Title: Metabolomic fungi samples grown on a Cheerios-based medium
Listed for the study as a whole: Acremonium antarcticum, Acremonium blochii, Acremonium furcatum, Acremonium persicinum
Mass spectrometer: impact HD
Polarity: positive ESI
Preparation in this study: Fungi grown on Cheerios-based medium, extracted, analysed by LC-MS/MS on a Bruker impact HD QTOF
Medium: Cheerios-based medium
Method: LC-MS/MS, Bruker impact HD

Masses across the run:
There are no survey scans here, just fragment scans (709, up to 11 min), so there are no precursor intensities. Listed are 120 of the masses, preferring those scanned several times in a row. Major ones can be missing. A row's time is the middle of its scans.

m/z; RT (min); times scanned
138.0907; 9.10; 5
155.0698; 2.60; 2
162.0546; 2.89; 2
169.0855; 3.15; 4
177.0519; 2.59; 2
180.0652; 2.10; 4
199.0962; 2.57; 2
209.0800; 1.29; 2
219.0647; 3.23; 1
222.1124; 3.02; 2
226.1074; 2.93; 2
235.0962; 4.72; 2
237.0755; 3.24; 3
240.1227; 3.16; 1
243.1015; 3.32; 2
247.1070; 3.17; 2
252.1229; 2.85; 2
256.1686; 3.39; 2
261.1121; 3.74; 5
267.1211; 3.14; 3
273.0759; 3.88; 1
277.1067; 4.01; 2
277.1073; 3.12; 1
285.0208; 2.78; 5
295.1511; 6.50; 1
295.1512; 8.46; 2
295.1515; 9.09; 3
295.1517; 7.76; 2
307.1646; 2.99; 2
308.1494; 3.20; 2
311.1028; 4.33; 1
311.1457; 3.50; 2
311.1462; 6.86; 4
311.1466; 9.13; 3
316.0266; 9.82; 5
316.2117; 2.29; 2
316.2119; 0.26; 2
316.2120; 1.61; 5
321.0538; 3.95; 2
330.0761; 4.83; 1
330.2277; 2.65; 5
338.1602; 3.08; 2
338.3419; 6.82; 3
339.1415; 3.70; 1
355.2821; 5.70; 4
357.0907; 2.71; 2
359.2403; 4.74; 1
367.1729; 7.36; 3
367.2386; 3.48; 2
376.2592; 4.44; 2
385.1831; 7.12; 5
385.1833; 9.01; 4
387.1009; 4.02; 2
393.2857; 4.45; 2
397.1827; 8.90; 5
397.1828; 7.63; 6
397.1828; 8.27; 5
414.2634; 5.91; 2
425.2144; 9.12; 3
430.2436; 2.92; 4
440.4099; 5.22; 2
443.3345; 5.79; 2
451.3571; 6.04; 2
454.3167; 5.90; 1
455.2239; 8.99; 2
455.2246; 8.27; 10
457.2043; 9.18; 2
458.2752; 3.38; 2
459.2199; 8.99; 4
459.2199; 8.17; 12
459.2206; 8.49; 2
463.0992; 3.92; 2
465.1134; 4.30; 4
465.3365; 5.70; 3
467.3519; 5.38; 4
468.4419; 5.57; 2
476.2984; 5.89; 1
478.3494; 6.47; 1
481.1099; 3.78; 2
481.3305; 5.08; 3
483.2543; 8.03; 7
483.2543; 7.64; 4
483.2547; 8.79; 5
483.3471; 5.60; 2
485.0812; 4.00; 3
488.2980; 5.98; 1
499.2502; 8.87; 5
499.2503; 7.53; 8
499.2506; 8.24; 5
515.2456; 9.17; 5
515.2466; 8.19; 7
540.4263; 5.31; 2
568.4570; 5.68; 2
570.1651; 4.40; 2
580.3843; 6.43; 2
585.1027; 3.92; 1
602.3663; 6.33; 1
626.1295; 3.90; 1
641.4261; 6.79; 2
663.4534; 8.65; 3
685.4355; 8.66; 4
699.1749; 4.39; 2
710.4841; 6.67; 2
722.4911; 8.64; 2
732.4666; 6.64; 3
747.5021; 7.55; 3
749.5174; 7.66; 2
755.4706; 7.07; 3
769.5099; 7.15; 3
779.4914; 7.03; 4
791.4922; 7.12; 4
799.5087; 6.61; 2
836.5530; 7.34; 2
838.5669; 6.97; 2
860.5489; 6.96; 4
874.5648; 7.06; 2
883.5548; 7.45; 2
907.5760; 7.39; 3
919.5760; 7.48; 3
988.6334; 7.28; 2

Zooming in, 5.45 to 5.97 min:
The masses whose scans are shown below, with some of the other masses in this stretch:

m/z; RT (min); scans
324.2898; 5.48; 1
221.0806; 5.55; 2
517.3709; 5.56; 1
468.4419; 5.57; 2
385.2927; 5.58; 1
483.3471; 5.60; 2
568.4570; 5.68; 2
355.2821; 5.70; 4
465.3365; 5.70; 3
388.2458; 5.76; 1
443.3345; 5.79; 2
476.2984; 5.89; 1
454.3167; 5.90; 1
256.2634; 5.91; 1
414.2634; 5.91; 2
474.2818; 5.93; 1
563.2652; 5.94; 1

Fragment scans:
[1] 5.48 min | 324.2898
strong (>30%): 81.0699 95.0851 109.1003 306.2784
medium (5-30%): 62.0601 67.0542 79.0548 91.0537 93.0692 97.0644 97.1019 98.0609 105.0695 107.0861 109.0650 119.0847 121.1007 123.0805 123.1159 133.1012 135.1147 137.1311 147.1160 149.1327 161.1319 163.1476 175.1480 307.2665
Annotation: Ion formula C20H38NO2+; adduct and structure open. Confidence 1.00.
Fragment ions:
306.2784 = C20H36NO+
175.1480 = C13H19+
163.1476 = C12H19+
161.1319 = C12H17+
149.1327 = C11H17+
147.1160 = C11H15+
137.1311 = C10H17+
133.1012 = C10H13+
123.1159 = C9H15+
121.1007 = C9H13+
119.0847 = C9H11+
109.1003 = C8H13+
109.0650 = C7H9O+
107.0861 = C8H11+
105.0695 = C8H9+
97.0644 = C6H9O+
95.0851 = C7H11+
93.0692 = C7H9+
91.0537 = C7H7+
81.0699 = C6H9+
79.0548 = C6H7+
67.0542 = C5H7+
62.0601 = C2H8NO+

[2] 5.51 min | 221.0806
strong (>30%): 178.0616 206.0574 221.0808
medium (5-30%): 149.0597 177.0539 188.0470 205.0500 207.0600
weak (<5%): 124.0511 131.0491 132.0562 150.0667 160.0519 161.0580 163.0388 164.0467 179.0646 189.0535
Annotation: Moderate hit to Eugenitin, COc1cc2oc(C)cc(=O)c2c(O)c1C; C12H12O4 as [M+H]+. The formula is firmer than the structure. Class: Organoheterocyclic compounds > Benzopyrans.
Fragment ions:
221.0808 = precursor
206.0574 = C11H10O4+•
189.0535 = C11H9O3+
178.0616 = C10H10O3+•
177.0539 = C10H9O3+
149.0597 = C9H9O2+

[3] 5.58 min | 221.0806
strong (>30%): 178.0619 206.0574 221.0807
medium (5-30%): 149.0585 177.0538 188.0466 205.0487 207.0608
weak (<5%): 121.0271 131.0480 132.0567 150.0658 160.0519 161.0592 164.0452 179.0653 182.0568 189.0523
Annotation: Formula C12H12O4, ion [M+H]+. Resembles Eugenitin (COc1cc2oc(C)cc(=O)c2c(O)c1C) but not peak for peak; possibly an isomer. (Organoheterocyclic compounds > Benzopyrans).
Fragment ions:
221.0807 = precursor
206.0574 = C11H10O4+•
205.0487 = C11H9O4+
178.0619 = C10H10O3+•
177.0538 = C10H9O3+
161.0592 = C10H9O2+
149.0585 = C9H9O2+

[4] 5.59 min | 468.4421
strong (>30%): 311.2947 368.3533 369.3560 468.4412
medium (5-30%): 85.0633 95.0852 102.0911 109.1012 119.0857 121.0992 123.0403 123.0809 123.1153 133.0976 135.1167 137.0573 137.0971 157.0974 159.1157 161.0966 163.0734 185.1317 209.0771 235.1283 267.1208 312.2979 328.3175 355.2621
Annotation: Ion formula probably C29H58NO3+. This scan alone may not settle the call.

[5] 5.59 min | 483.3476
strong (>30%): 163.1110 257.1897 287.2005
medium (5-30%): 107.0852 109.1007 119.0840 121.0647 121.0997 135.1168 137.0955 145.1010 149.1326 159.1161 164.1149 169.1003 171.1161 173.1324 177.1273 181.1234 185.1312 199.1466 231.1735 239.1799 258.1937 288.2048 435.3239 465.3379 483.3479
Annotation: Ion formula C31H47O4+; adduct and structure open. Confidence 1.00.
Fragment ions:
483.3479 = precursor
435.3239 = C30H43O2+
287.2005 = C19H27O2+
257.1897 = C18H25O+
231.1735 = C16H23O+
199.1466 = C15H19+
185.1312 = C14H17+
177.1273 = C12H17O+
173.1324 = C13H17+
171.1161 = C13H15+
169.1003 = C13H13+
163.1110 = C11H15O+
159.1161 = C12H15+
149.1326 = C11H17+
145.1010 = C11H13+
137.0955 = C9H13O+
135.1168 = C10H15+
121.0647 = C8H9O+
109.1007 = C8H13+
107.0852 = C8H11+

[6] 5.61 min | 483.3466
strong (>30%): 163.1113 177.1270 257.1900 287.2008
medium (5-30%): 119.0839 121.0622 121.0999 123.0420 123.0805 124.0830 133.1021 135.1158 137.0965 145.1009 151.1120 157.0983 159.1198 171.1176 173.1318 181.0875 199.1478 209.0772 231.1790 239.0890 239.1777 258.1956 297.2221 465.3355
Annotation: Ion formula C31H47O4+; adduct and structure open. Confidence 1.00.
Fragment ions:
465.3355 = C31H45O3+
287.2008 = C19H27O2+
257.1900 = C18H25O+
239.1777 = C18H23+
199.1478 = C15H19+
177.1270 = C12H17O+
173.1318 = C13H17+
163.1113 = C11H15O+
151.1120 = C10H15O+
145.1009 = C11H13+
137.0965 = C9H13O+
135.1158 = C10H15+
121.0999 = C9H13+

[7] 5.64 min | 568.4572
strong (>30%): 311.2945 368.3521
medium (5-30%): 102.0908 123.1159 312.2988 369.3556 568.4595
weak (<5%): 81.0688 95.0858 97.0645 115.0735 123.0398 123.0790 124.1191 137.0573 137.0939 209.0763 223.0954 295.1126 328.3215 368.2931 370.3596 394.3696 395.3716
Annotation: Likely formula C33H61NO6 ([M+H]+, ion C33H62NO6+). Confidence 0.85.
Ranked candidates for C33H61NO6 [M+H]+:
CCCCCCCCCCCCCCCCCC(=O)OCCN1C(C)(C)CC(OC(=O)CCC(=O)O)CC1(C)C (in silico), p=0.21
none of these, p=0.79
Fragment ions:
568.4595 = precursor
368.3521 = C23H46NO2+
311.2945 = C20H39O2+
123.1159 = C9H15+
102.0908 = C5H12NO+

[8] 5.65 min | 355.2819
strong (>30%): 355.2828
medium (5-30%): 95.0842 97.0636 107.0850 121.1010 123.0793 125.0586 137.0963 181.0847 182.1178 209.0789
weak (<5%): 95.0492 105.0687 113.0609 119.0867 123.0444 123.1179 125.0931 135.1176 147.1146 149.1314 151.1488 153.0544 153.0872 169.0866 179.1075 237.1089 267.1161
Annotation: Ion formula probably C21H39O4+. This scan alone may not settle the call.

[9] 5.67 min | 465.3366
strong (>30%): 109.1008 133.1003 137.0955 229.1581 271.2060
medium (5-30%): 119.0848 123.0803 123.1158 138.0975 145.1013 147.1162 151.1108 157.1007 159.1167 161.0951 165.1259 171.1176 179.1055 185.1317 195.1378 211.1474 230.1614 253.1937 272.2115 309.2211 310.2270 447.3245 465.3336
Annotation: Ion formula probably C31H45O3+. Confidence 0.63.
Fragment ions:
465.3336 = precursor
447.3245 = C31H43O2+
309.2211 = C22H29O+
253.1937 = C19H25+
229.1581 = C16H21O+
211.1474 = C16H19+
195.1378 = C12H19O2+
185.1317 = C14H17+
179.1055 = C11H15O2+
165.1259 = C11H17O+
161.0951 = C11H13O+
159.1167 = C12H15+
157.1007 = C12H13+
151.1108 = C10H15O+
147.1162 = C11H15+
145.1013 = C11H13+
137.0955 = C9H13O+
133.1003 = C10H13+
123.1158 = C9H15+
119.0848 = C9H11+
109.1008 = C8H13+

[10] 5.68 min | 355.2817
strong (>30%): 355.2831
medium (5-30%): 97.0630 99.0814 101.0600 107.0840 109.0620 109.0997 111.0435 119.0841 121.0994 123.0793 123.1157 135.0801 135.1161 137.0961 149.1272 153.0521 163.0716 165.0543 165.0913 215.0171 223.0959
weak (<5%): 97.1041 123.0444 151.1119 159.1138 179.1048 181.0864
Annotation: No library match. No formula scored well. Fragments with one fitting formula: 151.1119 C10H15O+, 137.0961 C9H13O+, 135.1161 C10H15+, 135.0801 C9H11O+, 123.1157 C9H15+, 111.0435 C6H7O2+, 101.0600 C5H9O2+.

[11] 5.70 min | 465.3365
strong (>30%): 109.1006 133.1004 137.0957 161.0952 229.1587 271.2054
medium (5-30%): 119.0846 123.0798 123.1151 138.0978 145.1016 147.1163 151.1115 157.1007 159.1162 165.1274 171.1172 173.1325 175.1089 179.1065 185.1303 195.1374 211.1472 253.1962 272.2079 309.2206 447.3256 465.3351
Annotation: Ion formula probably C31H45O3+. Confidence 0.63.
Fragment ions:
465.3351 = precursor
447.3256 = C31H43O2+
309.2206 = C22H29O+
271.2054 = C19H27O+
229.1587 = C16H21O+
211.1472 = C16H19+
195.1374 = C12H19O2+
179.1065 = C11H15O2+
173.1325 = C13H17+
171.1172 = C13H15+
165.1274 = C11H17O+
161.0952 = C11H13O+
159.1162 = C12H15+
157.1007 = C12H13+
151.1115 = C10H15O+
147.1163 = C11H15+
145.1016 = C11H13+
137.0957 = C9H13O+
133.1004 = C10H13+
119.0846 = C9H11+
109.1006 = C8H13+

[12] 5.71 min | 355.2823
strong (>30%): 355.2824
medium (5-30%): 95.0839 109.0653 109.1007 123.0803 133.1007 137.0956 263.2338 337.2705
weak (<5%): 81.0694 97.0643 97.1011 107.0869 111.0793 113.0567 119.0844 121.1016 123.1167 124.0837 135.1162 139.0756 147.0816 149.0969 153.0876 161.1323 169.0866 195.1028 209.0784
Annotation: Ion formula probably C21H39O4+. This scan alone may not settle the call. Confidence 0.85.
Fragment ions:
355.2824 = precursor
161.1323 = C12H17+
139.0756 = C8H11O2+
137.0956 = C9H13O+
135.1162 = C10H15+
133.1007 = C10H13+
123.1167 = C9H15+
121.1016 = C9H13+
119.0844 = C9H11+
111.0793 = C7H11O+
109.1007 = C8H13+
109.0653 = C7H9O+
97.1011 = C7H13+
97.0643 = C6H9O+
81.0694 = C6H9+

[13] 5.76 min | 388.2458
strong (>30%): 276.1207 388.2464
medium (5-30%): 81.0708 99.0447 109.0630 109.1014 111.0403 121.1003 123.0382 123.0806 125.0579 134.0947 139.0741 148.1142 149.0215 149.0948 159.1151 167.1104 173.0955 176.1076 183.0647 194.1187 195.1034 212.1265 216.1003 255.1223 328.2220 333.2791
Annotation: Ion formula C21H35NNaO4+; adduct and structure open. This ion alone may not settle the call. Confidence 0.95.
Fragment ions:
388.2464 = precursor
276.1207 = C13H19NNaO4+
212.1265 = C11H18NO3+
195.1034 = C14H13N+•
183.0647 = C9H11O4+
173.0955 = C12H13O+
149.0948 = C10H13O+
139.0741 = C8H11O2+
121.1003 = C9H13+
109.1014 = C8H13+
109.0630 = C5H10NaO+
99.0447 = C5H7O2+

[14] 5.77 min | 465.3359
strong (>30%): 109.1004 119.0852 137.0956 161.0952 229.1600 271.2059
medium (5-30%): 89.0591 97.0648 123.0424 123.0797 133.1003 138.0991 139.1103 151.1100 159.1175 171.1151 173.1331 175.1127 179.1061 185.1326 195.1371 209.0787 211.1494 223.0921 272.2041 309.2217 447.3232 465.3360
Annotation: Ion formula probably C31H45O3+. Confidence 0.63.
Fragment ions:
465.3360 = precursor
447.3232 = C31H43O2+
271.2059 = C19H27O+
195.1371 = C12H19O2+
185.1326 = C14H17+
179.1061 = C11H15O2+
161.0952 = C11H13O+
139.1103 = C9H15O+
137.0956 = C9H13O+
133.1003 = C10H13+
119.0852 = C9H11+
109.1004 = C8H13+
97.0648 = C6H9O+

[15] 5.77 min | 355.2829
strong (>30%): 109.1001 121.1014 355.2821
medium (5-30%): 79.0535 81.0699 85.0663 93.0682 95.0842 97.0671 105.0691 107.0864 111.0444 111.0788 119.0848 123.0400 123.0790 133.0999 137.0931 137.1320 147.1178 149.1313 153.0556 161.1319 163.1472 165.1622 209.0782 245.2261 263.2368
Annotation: Likely formula C21H38O4 ([M+H]+, ion C21H39O4+). Confidence 0.94. Class: Fatty Acyls.
Fragment ions:
355.2821 = precursor
263.2368 = C18H31O+
245.2261 = C18H29+
165.1622 = C12H21+
163.1472 = C12H19+
161.1319 = C12H17+
149.1313 = C11H17+
137.1320 = C10H17+
133.0999 = C10H13+
121.1014 = C9H13+
119.0848 = C9H11+
111.0444 = C6H7O2+
109.1001 = C8H13+
105.0691 = C8H9+
95.0842 = C7H11+
81.0699 = C6H9+
79.0535 = C6H7+

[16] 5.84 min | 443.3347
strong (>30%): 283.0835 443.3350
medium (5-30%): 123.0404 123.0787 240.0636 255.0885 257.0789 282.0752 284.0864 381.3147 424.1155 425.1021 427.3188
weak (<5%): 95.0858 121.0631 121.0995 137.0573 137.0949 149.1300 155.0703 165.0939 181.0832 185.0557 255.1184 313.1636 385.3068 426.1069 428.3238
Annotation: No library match. No formula scored well. Fragments with one fitting formula: 155.0703 C8H11O3+, 95.0858 C7H11+.

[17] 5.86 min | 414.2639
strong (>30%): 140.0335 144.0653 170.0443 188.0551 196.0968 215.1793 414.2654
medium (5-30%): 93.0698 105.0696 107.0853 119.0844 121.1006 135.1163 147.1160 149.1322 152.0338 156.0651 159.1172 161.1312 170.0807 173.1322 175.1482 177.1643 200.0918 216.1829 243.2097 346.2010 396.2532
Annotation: Likely formula C25H35NO4 ([M+H]+, ion C25H36NO4+). Confidence 0.99.
Ranked candidates for C25H35NO4 [M+H]+:
Phomasetin, CC=CC=CC1C(C)=CC2CC(C)CCC2C1(C)C(O)=C1C(=O)C(CO)N(C)C1=O, p=0.48
Coniosetin, CC=CC=CC1C(C)=CC2CC(C)CCC2C1(C)C(O)=C1C(=O)C(C(C)O)N=C1O, p=0.16
none of these, p=0.36
Fragment ions:
414.2654 = precursor
396.2532 = C25H34NO3+
346.2010 = C20H28NO4+
243.2097 = C18H27+
215.1793 = C16H23+
200.0918 = C9H14NO4+
196.0968 = C10H14NO3+
175.1482 = C13H19+
173.1322 = C13H17+
170.0807 = C8H12NO3+
170.0443 = C7H8NO4+
161.1312 = C12H17+
159.1172 = C12H15+
156.0651 = C7H10NO3+
152.0338 = C7H6NO3+
149.1322 = C11H17+
147.1160 = C11H15+
144.0653 = C6H10NO3+
140.0335 = C6H6NO3+
135.1163 = C10H15+
121.1006 = C9H13+
119.0844 = C9H11+
107.0853 = C8H11+
105.0696 = C8H9+
93.0698 = C7H9+

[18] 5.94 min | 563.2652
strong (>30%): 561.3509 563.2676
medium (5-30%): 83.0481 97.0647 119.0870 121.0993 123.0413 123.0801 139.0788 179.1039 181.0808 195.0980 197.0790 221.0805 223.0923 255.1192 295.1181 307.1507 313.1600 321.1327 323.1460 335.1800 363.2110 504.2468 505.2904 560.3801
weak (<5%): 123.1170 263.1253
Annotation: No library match. No formula scored well. Fragments with one fitting formula: 97.0647 C6H9O+.

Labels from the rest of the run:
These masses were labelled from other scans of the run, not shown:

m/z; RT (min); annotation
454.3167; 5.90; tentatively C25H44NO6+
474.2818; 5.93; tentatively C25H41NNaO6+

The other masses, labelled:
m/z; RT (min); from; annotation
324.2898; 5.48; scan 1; C20H38NO2+
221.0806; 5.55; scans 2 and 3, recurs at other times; tentatively Eugenitin or an isomer, C12H12O4 [M+H]+ (perhaps background, or a peak's tail)
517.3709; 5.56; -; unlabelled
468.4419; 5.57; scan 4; tentatively C29H58NO3+
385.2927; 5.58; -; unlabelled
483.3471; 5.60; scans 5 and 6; C31H47O4+
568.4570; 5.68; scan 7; probably C33H61NO6 [M+H]+
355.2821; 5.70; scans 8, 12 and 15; probably C21H38O4 [M+H]+
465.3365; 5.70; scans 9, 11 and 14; tentatively C31H45O3+
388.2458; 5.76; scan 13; probably C21H35NNaO4+
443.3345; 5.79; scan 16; unlabelled
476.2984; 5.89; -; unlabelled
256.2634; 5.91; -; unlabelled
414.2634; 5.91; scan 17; probably C25H35NO4 [M+H]+
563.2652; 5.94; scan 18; unlabelled